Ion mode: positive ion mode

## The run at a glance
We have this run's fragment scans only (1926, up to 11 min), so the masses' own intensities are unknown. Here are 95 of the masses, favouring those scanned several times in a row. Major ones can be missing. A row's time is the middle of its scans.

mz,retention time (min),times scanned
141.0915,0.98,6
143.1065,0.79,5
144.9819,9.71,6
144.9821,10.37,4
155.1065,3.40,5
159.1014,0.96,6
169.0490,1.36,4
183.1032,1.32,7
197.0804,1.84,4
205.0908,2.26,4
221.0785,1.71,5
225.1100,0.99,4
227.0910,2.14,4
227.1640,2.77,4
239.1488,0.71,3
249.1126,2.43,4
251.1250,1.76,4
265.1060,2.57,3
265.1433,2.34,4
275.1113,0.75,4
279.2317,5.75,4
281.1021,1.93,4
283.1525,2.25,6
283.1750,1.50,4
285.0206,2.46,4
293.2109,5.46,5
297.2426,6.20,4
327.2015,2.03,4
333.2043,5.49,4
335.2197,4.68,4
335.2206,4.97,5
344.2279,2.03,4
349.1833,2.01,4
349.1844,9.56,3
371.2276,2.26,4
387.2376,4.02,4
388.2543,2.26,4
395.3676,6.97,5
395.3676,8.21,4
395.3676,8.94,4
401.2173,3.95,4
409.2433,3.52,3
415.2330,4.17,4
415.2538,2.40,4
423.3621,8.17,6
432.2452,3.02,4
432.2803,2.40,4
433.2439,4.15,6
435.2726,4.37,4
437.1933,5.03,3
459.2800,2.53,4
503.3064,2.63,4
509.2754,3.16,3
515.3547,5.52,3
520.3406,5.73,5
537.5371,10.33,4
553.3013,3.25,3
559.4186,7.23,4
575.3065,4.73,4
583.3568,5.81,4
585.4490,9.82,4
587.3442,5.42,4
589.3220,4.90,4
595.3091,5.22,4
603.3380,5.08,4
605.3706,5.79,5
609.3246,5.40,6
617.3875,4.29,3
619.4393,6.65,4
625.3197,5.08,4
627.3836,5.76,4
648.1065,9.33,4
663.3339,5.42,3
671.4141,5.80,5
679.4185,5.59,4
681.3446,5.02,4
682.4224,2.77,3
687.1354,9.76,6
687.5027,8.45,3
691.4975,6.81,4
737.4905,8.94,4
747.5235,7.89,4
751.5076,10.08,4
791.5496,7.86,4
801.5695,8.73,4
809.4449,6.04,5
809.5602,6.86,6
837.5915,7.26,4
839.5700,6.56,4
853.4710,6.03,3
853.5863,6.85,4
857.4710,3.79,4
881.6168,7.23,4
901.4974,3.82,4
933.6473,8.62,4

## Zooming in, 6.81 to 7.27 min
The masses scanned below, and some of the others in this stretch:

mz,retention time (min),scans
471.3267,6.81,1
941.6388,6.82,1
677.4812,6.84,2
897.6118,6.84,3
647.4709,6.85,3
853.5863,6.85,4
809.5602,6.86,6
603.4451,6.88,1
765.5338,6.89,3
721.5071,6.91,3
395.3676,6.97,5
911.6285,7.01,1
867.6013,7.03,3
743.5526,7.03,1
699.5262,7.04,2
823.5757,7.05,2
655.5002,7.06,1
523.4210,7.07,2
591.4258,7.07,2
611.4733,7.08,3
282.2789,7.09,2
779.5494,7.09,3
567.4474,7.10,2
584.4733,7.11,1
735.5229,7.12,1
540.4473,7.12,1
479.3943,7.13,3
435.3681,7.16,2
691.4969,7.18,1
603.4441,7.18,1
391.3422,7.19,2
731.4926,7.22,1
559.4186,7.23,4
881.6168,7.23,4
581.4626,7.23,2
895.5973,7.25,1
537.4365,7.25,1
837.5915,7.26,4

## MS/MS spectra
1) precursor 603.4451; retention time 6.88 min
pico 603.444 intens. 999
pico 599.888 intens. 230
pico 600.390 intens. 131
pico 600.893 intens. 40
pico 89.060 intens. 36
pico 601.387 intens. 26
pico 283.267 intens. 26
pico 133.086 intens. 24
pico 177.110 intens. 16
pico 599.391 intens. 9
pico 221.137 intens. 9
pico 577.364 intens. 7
Low-mass fragments fit 133.086 C6H13O3+, 89.060 C4H9O2+. Commonly read as 89.060 (polyethylene glycol unit), though other structures fit.

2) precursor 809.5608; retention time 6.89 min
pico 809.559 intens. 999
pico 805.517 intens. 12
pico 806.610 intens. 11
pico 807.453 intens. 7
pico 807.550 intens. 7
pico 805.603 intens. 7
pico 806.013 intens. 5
Ion formula probably C40H82NaO14+. This ion alone may not settle the call.

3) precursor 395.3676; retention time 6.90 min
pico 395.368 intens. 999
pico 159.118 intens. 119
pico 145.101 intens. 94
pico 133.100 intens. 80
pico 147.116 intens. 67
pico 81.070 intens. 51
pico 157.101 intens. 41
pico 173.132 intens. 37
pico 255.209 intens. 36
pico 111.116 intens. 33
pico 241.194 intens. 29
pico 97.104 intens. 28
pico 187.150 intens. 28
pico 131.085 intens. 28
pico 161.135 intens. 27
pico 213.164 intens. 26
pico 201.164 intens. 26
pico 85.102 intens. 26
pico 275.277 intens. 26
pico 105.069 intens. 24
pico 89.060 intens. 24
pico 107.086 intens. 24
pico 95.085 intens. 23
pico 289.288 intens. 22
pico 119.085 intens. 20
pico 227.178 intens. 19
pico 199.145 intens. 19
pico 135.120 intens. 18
Ion formula probably C29H47+. Class: Steroids and steroid derivatives.
Chance of each structure: Ikshusterol, CCC(CCC(C)C1CCC2C3C(O)C=C4CC(O)CCC4(C)C3CCC12C)C(C)C as [M+H-2H2O]+ 0.19; Stigmast-4-ene-3,6-diol, CCC(CCC(C)C1CCC2C3CC(O)C4=CC(O)CCC4(C)C3CCC12C)C(C)C as [M+H-2H2O]+ 0.04; CCC(CCC(C)C1CCC2C3C=CC4=CC=CCC4(C)C3CCC12C)C(C)C as [M+H]+ 0.04; not listed 0.73
Peak formulas, by exact mass: 395.368 = C29H47+ (precursor); 289.288 = C21H37+ (C8H10 lost); 241.194 = C18H25+ (C11H22 lost); 213.164 = C16H21+ (C13H26 lost); 201.164 = C15H21+ (C14H26 lost); 173.132 = C13H17+; 159.118 = C12H15+; 157.101 = C12H13+; 147.116 = C11H15+; 145.101 = C11H13+; 133.100 = C10H13+; 131.085 = C10H11+; 119.085 = C9H11+; 111.116 = C8H15+; 107.086 = C8H11+; 105.069 = C8H9+; 95.085 = C7H11+; 85.102 = C6H13+; 81.070 = C6H9+

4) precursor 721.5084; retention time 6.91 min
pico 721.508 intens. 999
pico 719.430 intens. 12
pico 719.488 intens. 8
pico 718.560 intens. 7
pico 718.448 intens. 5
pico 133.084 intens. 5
Ion formula probably C36H74NaO12+. This ion alone may not settle the call.

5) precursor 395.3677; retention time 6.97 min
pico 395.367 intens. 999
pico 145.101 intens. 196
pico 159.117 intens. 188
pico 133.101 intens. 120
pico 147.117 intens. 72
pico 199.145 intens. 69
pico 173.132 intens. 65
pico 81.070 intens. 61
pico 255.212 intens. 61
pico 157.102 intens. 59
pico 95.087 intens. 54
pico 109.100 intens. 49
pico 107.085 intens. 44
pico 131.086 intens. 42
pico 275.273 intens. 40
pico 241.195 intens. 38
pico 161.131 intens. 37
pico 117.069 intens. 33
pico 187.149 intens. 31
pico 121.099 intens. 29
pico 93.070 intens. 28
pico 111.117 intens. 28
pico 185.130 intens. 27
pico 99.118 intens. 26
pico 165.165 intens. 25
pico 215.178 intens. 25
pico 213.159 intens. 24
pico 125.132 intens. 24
Ion formula probably C29H47+. Class: Steroids and steroid derivatives.
Chance of each structure: Ikshusterol, CCC(CCC(C)C1CCC2C3C(O)C=C4CC(O)CCC4(C)C3CCC12C)C(C)C as [M+H-2H2O]+ 0.19; Stigmast-4-ene-3,6-diol, CCC(CCC(C)C1CCC2C3CC(O)C4=CC(O)CCC4(C)C3CCC12C)C(C)C as [M+H-2H2O]+ 0.04; CCC(CCC(C)C1CCC2C3C=CC4=CC=CCC4(C)C3CCC12C)C(C)C as [M+H]+ 0.04; not listed 0.73
Peak formulas, by exact mass: 395.367 = C29H47+ (precursor); 275.273 = C20H35+ (C9H12 lost); 241.195 = C18H25+ (C11H22 lost); 215.178 = C16H23+ (C13H24 lost); 187.149 = C14H19+; 173.132 = C13H17+; 161.131 = C12H17+; 159.117 = C12H15+; 157.102 = C12H13+; 147.117 = C11H15+; 145.101 = C11H13+; 133.101 = C10H13+; 131.086 = C10H11+; 125.132 = C9H17+; 117.069 = C9H9+; 111.117 = C8H15+; 109.100 = C8H13+; 107.085 = C8H11+; 93.070 = C7H9+; 81.070 = C6H9+

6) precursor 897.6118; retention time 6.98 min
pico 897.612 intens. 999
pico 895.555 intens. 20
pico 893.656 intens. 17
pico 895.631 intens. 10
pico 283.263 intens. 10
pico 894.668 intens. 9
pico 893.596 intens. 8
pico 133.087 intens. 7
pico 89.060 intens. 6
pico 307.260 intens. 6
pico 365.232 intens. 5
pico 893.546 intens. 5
Ion formula probably C44H90NaO16+. This ion alone may not settle the call.

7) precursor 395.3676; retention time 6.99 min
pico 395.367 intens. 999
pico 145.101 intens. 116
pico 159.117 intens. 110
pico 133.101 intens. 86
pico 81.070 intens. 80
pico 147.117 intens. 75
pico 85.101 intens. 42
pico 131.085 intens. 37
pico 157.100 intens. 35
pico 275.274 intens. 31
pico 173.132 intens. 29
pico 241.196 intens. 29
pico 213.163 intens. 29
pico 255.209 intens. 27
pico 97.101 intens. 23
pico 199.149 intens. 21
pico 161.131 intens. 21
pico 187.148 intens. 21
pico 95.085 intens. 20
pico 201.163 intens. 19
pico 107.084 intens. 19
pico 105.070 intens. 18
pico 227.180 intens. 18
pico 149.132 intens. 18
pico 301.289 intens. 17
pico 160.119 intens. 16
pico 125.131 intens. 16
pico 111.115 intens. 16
Ion formula probably C29H47+.
Chance of each structure: Ikshusterol, CCC(CCC(C)C1CCC2C3C(O)C=C4CC(O)CCC4(C)C3CCC12C)C(C)C as [M+H-2H2O]+ 0.19; Stigmast-4-ene-3,6-diol, CCC(CCC(C)C1CCC2C3CC(O)C4=CC(O)CCC4(C)C3CCC12C)C(C)C as [M+H-2H2O]+ 0.04; CCC(CCC(C)C1CCC2C3C=CC4=CC=CCC4(C)C3CCC12C)C(C)C as [M+H]+ 0.04; not listed 0.73
Peak formulas, by exact mass: 395.367 = C29H47+ (precursor); 301.289 = C22H37+ (C7H10 lost); 275.274 = C20H35+ (C9H12 lost); 241.196 = C18H25+ (C11H22 lost); 213.163 = C16H21+ (C13H26 lost); 199.149 = C15H19+ (C14H28 lost); 187.148 = C14H19+; 173.132 = C13H17+; 159.117 = C12H15+; 157.100 = C12H13+; 149.132 = C11H17+; 147.117 = C11H15+; 145.101 = C11H13+; 133.101 = C10H13+; 131.085 = C10H11+; 105.070 = C8H9+; 97.101 = C7H13+; 95.085 = C7H11+; 85.101 = C6H13+; 81.070 = C6H9+

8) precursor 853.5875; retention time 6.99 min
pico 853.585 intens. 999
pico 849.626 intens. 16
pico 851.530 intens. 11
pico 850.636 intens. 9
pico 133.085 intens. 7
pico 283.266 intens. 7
Ion formula probably C42H86NaO15+. This ion alone may not settle the call.

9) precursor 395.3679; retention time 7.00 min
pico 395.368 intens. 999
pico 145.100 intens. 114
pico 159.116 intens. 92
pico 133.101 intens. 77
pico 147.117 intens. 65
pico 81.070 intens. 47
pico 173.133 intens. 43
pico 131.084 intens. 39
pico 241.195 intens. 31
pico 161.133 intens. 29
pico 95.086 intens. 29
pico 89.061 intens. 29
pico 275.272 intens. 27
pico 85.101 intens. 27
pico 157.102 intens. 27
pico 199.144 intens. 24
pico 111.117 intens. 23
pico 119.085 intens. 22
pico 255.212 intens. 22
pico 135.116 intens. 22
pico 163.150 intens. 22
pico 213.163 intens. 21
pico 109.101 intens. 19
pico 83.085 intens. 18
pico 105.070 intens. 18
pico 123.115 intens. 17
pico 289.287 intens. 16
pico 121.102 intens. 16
Ion formula probably C29H47+. Class: Steroids and steroid derivatives.
Chance of each structure: Ikshusterol, CCC(CCC(C)C1CCC2C3C(O)C=C4CC(O)CCC4(C)C3CCC12C)C(C)C as [M+H-2H2O]+ 0.19; Stigmast-4-ene-3,6-diol, CCC(CCC(C)C1CCC2C3CC(O)C4=CC(O)CCC4(C)C3CCC12C)C(C)C as [M+H-2H2O]+ 0.04; CCC(CCC(C)C1CCC2C3C=CC4=CC=CCC4(C)C3CCC12C)C(C)C as [M+H]+ 0.04; not listed 0.73
Peak formulas, by exact mass: 395.368 = C29H47+ (precursor); 289.287 = C21H37+ (C8H10 lost); 241.195 = C18H25+ (C11H22 lost); 213.163 = C16H21+ (C13H26 lost); 173.133 = C13H17+; 157.102 = C12H13+; 147.117 = C11H15+; 145.100 = C11H13+; 135.116 = C10H15+; 133.101 = C10H13+; 121.102 = C9H13+; 119.085 = C9H11+; 111.117 = C8H15+; 109.101 = C8H13+; 105.070 = C8H9+; 95.086 = C7H11+; 85.101 = C6H13+; 83.085 = C6H11+; 81.070 = C6H9+

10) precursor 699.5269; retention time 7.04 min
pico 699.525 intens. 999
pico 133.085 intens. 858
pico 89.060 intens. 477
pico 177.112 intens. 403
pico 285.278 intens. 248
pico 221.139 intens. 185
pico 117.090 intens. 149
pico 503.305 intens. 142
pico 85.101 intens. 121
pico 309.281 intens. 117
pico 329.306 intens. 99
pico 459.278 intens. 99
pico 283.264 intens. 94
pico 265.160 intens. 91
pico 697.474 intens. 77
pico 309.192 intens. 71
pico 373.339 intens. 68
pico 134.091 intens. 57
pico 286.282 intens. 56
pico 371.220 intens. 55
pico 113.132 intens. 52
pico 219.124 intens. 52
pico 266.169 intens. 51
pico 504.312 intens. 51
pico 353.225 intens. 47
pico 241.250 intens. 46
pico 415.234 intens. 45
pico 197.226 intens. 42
Likely formula C36H74O12 ([M+H]+, ion C36H75O12+).
Chance of each structure for C36H74O12 [M+H]+: CCCCCCCCCCCCCCOCCOCCOCCOCCOCCOCCOCCOCCOCCOCCOCCO 0.38; not listed 0.62
Peak formulas, by exact mass: 699.525 = C36H75O12+ (precursor); 503.305 = C22H47O12+ (C14H28 lost); 459.278 = C20H43O11+; 371.220 = C23H31O4+; 285.278 = C18H37O2+; 283.264 = C18H35O2+; 197.226 = C14H29+; 177.112 = C8H17O4+; 133.085 = C6H13O3+; 117.090 = C6H13O2+; 113.132 = C8H17+; 89.060 = C4H9O2+; 85.101 = C6H13+

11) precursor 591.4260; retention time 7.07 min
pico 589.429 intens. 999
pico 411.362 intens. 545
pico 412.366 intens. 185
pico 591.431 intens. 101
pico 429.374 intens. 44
Likely formula C35H58O7 ([M+H]+, ion C35H59O7+). Much of the strong signal is not assigned to this ion.

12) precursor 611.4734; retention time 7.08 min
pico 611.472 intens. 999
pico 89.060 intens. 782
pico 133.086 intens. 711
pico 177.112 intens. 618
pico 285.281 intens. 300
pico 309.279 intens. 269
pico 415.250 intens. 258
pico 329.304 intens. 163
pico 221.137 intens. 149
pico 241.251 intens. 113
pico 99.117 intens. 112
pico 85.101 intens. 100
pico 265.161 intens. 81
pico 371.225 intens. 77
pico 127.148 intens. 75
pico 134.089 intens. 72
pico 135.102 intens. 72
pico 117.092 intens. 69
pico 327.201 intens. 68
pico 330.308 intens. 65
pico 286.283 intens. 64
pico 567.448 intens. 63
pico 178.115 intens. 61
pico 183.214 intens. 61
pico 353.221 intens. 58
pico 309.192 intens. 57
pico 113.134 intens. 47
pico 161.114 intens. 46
[M+H]+ of C32H66O10; probably CCCCCCCCCCCCCCOCCOCCOCCOCCOCCOCCOCCOCCOCCO or a near isomer. Class: Organooxygen compounds.
Peak formulas, by exact mass: 611.472 = C32H67O10+ (precursor); 567.448 = C30H63O9+ (C2H4O lost); 329.304 = C20H41O3+; 327.201 = C14H31O8+; 309.279 = C20H37O2+; 309.192 = C14H29O7+; 241.251 = C16H33O+; 221.137 = C10H21O5+; 177.112 = C8H17O4+; 135.102 = C6H15O3+; 133.086 = C6H13O3+; 127.148 = C9H19+; 99.117 = C7H15+; 89.060 = C4H9O2+; 85.101 = C6H13+

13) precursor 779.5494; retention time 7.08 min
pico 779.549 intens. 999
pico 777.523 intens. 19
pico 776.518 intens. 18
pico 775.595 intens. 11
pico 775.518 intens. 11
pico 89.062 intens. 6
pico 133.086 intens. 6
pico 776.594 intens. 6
Ion formula probably C39H80NaO13+. This ion alone may not settle the call.

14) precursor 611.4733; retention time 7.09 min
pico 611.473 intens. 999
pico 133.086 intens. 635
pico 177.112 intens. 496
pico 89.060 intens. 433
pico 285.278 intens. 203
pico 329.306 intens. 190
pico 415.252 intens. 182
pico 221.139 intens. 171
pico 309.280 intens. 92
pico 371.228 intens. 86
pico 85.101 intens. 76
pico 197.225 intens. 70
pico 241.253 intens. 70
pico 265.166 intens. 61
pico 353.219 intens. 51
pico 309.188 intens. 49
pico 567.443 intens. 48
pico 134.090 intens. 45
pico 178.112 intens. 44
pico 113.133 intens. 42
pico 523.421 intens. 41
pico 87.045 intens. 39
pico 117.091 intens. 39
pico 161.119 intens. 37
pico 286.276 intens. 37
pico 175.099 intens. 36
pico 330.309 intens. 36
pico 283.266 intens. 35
[M+H]+ of C32H66O10; probably CCCCCCCCCCCCCCOCCOCCOCCOCCOCCOCCOCCOCCOCCO or a near isomer. Class: Organooxygen compounds.
Peak formulas, by exact mass: 611.473 = C32H67O10+ (precursor); 523.421 = C28H59O8+ (C4H8O2 lost); 415.252 = C18H39O10+ (C14H28 lost); 371.228 = C16H35O9+; 329.306 = C20H41O3+; 285.278 = C18H37O2+; 241.253 = C16H33O+; 221.139 = C10H21O5+; 177.112 = C8H17O4+; 133.086 = C6H13O3+; 117.091 = C6H13O2+; 113.133 = C8H17+; 89.060 = C4H9O2+; 87.045 = C4H7O2+; 85.101 = C6H13+

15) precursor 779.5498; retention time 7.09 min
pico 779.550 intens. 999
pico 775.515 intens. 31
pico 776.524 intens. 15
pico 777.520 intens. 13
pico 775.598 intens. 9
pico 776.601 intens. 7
Ion formula probably C39H80NaO13+. This ion alone may not settle the call.

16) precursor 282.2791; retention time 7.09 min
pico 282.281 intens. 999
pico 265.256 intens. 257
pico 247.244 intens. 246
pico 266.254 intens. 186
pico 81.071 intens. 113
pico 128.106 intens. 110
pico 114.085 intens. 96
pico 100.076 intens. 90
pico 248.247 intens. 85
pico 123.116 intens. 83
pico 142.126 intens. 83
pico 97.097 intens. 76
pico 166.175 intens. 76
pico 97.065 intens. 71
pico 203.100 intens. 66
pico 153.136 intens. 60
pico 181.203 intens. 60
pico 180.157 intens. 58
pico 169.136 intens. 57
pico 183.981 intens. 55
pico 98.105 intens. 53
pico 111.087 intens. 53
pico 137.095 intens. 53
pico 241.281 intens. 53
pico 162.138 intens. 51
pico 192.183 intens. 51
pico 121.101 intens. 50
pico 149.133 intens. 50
Low-mass fragments fit 100.076 C5H10NO+, 97.065 C6H9O+.

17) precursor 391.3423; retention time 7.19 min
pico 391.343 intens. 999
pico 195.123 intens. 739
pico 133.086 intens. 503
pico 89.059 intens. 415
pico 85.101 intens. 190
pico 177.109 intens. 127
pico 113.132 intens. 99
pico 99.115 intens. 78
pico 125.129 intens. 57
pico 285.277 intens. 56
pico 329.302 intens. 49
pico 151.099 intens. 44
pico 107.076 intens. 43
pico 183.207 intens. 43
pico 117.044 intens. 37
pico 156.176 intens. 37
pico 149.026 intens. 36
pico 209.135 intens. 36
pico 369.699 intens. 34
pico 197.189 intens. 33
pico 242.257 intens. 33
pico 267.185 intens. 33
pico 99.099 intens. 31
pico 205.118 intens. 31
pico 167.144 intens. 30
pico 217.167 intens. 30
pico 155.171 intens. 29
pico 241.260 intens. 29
Likely formula C22H46O5 ([M+H]+, ion C22H47O5+). This scan alone may not settle the call.
Chance of each structure for C22H46O5 [M+H]+: 2-[2-[2-(2-tetradecoxyethoxy)ethoxy]ethoxy]ethanol, CCCCCCCCCCCCCCOCCOCCOCCOCCO 0.28; 1-[2-[2-[2-(2-heptoxyethoxy)ethoxy]ethoxy]ethoxy]heptane, CCCCCCCOCCOCCOCCOCCOCCCCCCC 0.05; 1-[2-[2-[2-(2-hexoxyethoxy)ethoxy]ethoxy]ethoxy]octane, CCCCCCCCOCCOCCOCCOCCOCCCCCC 0.04; 2-[2-[2-(2-tetradecan-6-yloxyethoxy)ethoxy]ethoxy]ethanol, CCCCCCCCC(CCCCC)OCCOCCOCCOCCO 0.04; not listed 0.59
Peak formulas, by exact mass: 391.343 = C22H47O5+ (precursor); 195.123 = C8H19O5+ (C14H28 lost); 113.132 = C8H17+; 85.101 = C6H13+

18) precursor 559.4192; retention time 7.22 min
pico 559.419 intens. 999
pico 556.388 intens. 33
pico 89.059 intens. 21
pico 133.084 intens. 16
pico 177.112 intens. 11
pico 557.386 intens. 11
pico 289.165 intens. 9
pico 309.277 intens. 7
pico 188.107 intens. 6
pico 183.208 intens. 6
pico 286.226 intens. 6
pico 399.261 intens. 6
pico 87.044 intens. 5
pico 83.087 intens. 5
Ion formula probably C29H60NaO8+. This scan alone may not settle the call.

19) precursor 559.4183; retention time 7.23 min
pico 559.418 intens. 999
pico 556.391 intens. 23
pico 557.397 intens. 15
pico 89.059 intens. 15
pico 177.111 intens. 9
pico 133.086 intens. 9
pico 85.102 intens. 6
Ion formula probably C29H60NaO8+. This scan alone may not settle the call.

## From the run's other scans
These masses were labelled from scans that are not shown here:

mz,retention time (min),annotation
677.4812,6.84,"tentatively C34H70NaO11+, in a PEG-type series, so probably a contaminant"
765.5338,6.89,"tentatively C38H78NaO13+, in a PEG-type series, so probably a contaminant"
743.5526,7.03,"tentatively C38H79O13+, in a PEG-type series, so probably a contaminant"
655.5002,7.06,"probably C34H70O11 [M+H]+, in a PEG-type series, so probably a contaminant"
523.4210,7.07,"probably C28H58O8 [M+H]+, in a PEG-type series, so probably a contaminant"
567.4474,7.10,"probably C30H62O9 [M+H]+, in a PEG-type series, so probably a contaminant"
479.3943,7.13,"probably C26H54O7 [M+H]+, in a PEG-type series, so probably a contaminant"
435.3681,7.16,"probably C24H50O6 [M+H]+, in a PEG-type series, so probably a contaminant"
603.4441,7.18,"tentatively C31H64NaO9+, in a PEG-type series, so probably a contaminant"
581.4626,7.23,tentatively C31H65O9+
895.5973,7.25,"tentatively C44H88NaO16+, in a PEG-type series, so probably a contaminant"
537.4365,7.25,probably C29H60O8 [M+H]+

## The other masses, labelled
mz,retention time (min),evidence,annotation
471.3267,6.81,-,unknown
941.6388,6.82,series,"likely a PEG-type polymer or detergent, in a series 44.026 Da apart in neutral mass"
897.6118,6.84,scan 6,"tentatively C44H90NaO16+, in a PEG-type series, so probably a contaminant"
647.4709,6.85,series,"likely a PEG-type polymer or detergent, in a series 44.026 Da apart in neutral mass"
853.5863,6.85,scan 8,"tentatively C42H86NaO15+, in a PEG-type series, so probably a contaminant"
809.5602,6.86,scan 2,"tentatively C40H82NaO14+, in a PEG-type series, so probably a contaminant"
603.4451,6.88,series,"likely a PEG-type polymer or detergent, in a series 44.026 Da apart in neutral mass"
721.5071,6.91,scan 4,"tentatively C36H74NaO12+, in a PEG-type series, so probably a contaminant"
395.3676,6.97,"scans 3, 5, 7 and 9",tentatively C29H47+
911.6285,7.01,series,"likely a PEG-type polymer or detergent, in a series 44.026 Da apart in neutral mass"
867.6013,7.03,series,"likely a PEG-type polymer or detergent, in a series 44.026 Da apart in neutral mass"
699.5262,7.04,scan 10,"probably C36H74O12 [M+H]+, in a PEG-type series, so probably a contaminant"
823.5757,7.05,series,"likely a PEG-type polymer or detergent, in a series 44.026 Da apart in neutral mass"
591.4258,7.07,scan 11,probably C35H58O7 [M+H]+ (the spectrum may be mixed)
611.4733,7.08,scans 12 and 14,"likely CCCCCCCCCCCCCCOCCOCCOCCOCCOCCOCCOCCOCCOCCO or an isomer, C32H66O10 [M+H]+, usually a lab contaminant"
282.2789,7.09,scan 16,unknown
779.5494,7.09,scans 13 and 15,"tentatively C39H80NaO13+, in a PEG-type series, so probably a contaminant"
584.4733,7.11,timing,"probably [M+NH4]+ of the molecule that gives 567.4474 (C30H62O9), in a PEG-type series, so probably a contaminant"
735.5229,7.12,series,"likely a PEG-type polymer or detergent, in a series 44.026 Da apart in neutral mass"
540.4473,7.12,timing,"probably [M+NH4]+ of the molecule that gives 523.4210 (C28H58O8), in a PEG-type series, so probably a contaminant"
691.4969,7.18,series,"likely a PEG-type polymer or detergent, in a series 44.026 Da apart in neutral mass"
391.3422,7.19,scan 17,"probably C22H46O5 [M+H]+, in a PEG-type series, so probably a contaminant"
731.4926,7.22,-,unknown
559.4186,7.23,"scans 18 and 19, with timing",probably [M+Na]+ of the molecule that gives 537.4365 (C29H60O8)
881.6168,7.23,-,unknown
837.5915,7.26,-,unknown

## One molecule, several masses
- At 7.07 min, 2 masses probably come from one molecule, C28H58O8, in a PEG-type series, so probably a contaminant: 523.4210 [M+H]+ and 540.4473 [M+NH4]+.
- At 7.10 min, 2 masses probably come from one molecule, C30H62O9, in a PEG-type series, so probably a contaminant: 567.4474 [M+H]+ and 584.4733 [M+NH4]+.
- At 7.25 min, 2 masses probably come from one molecule, C29H60O8: 537.4365 [M+H]+ and 559.4186 [M+Na]+.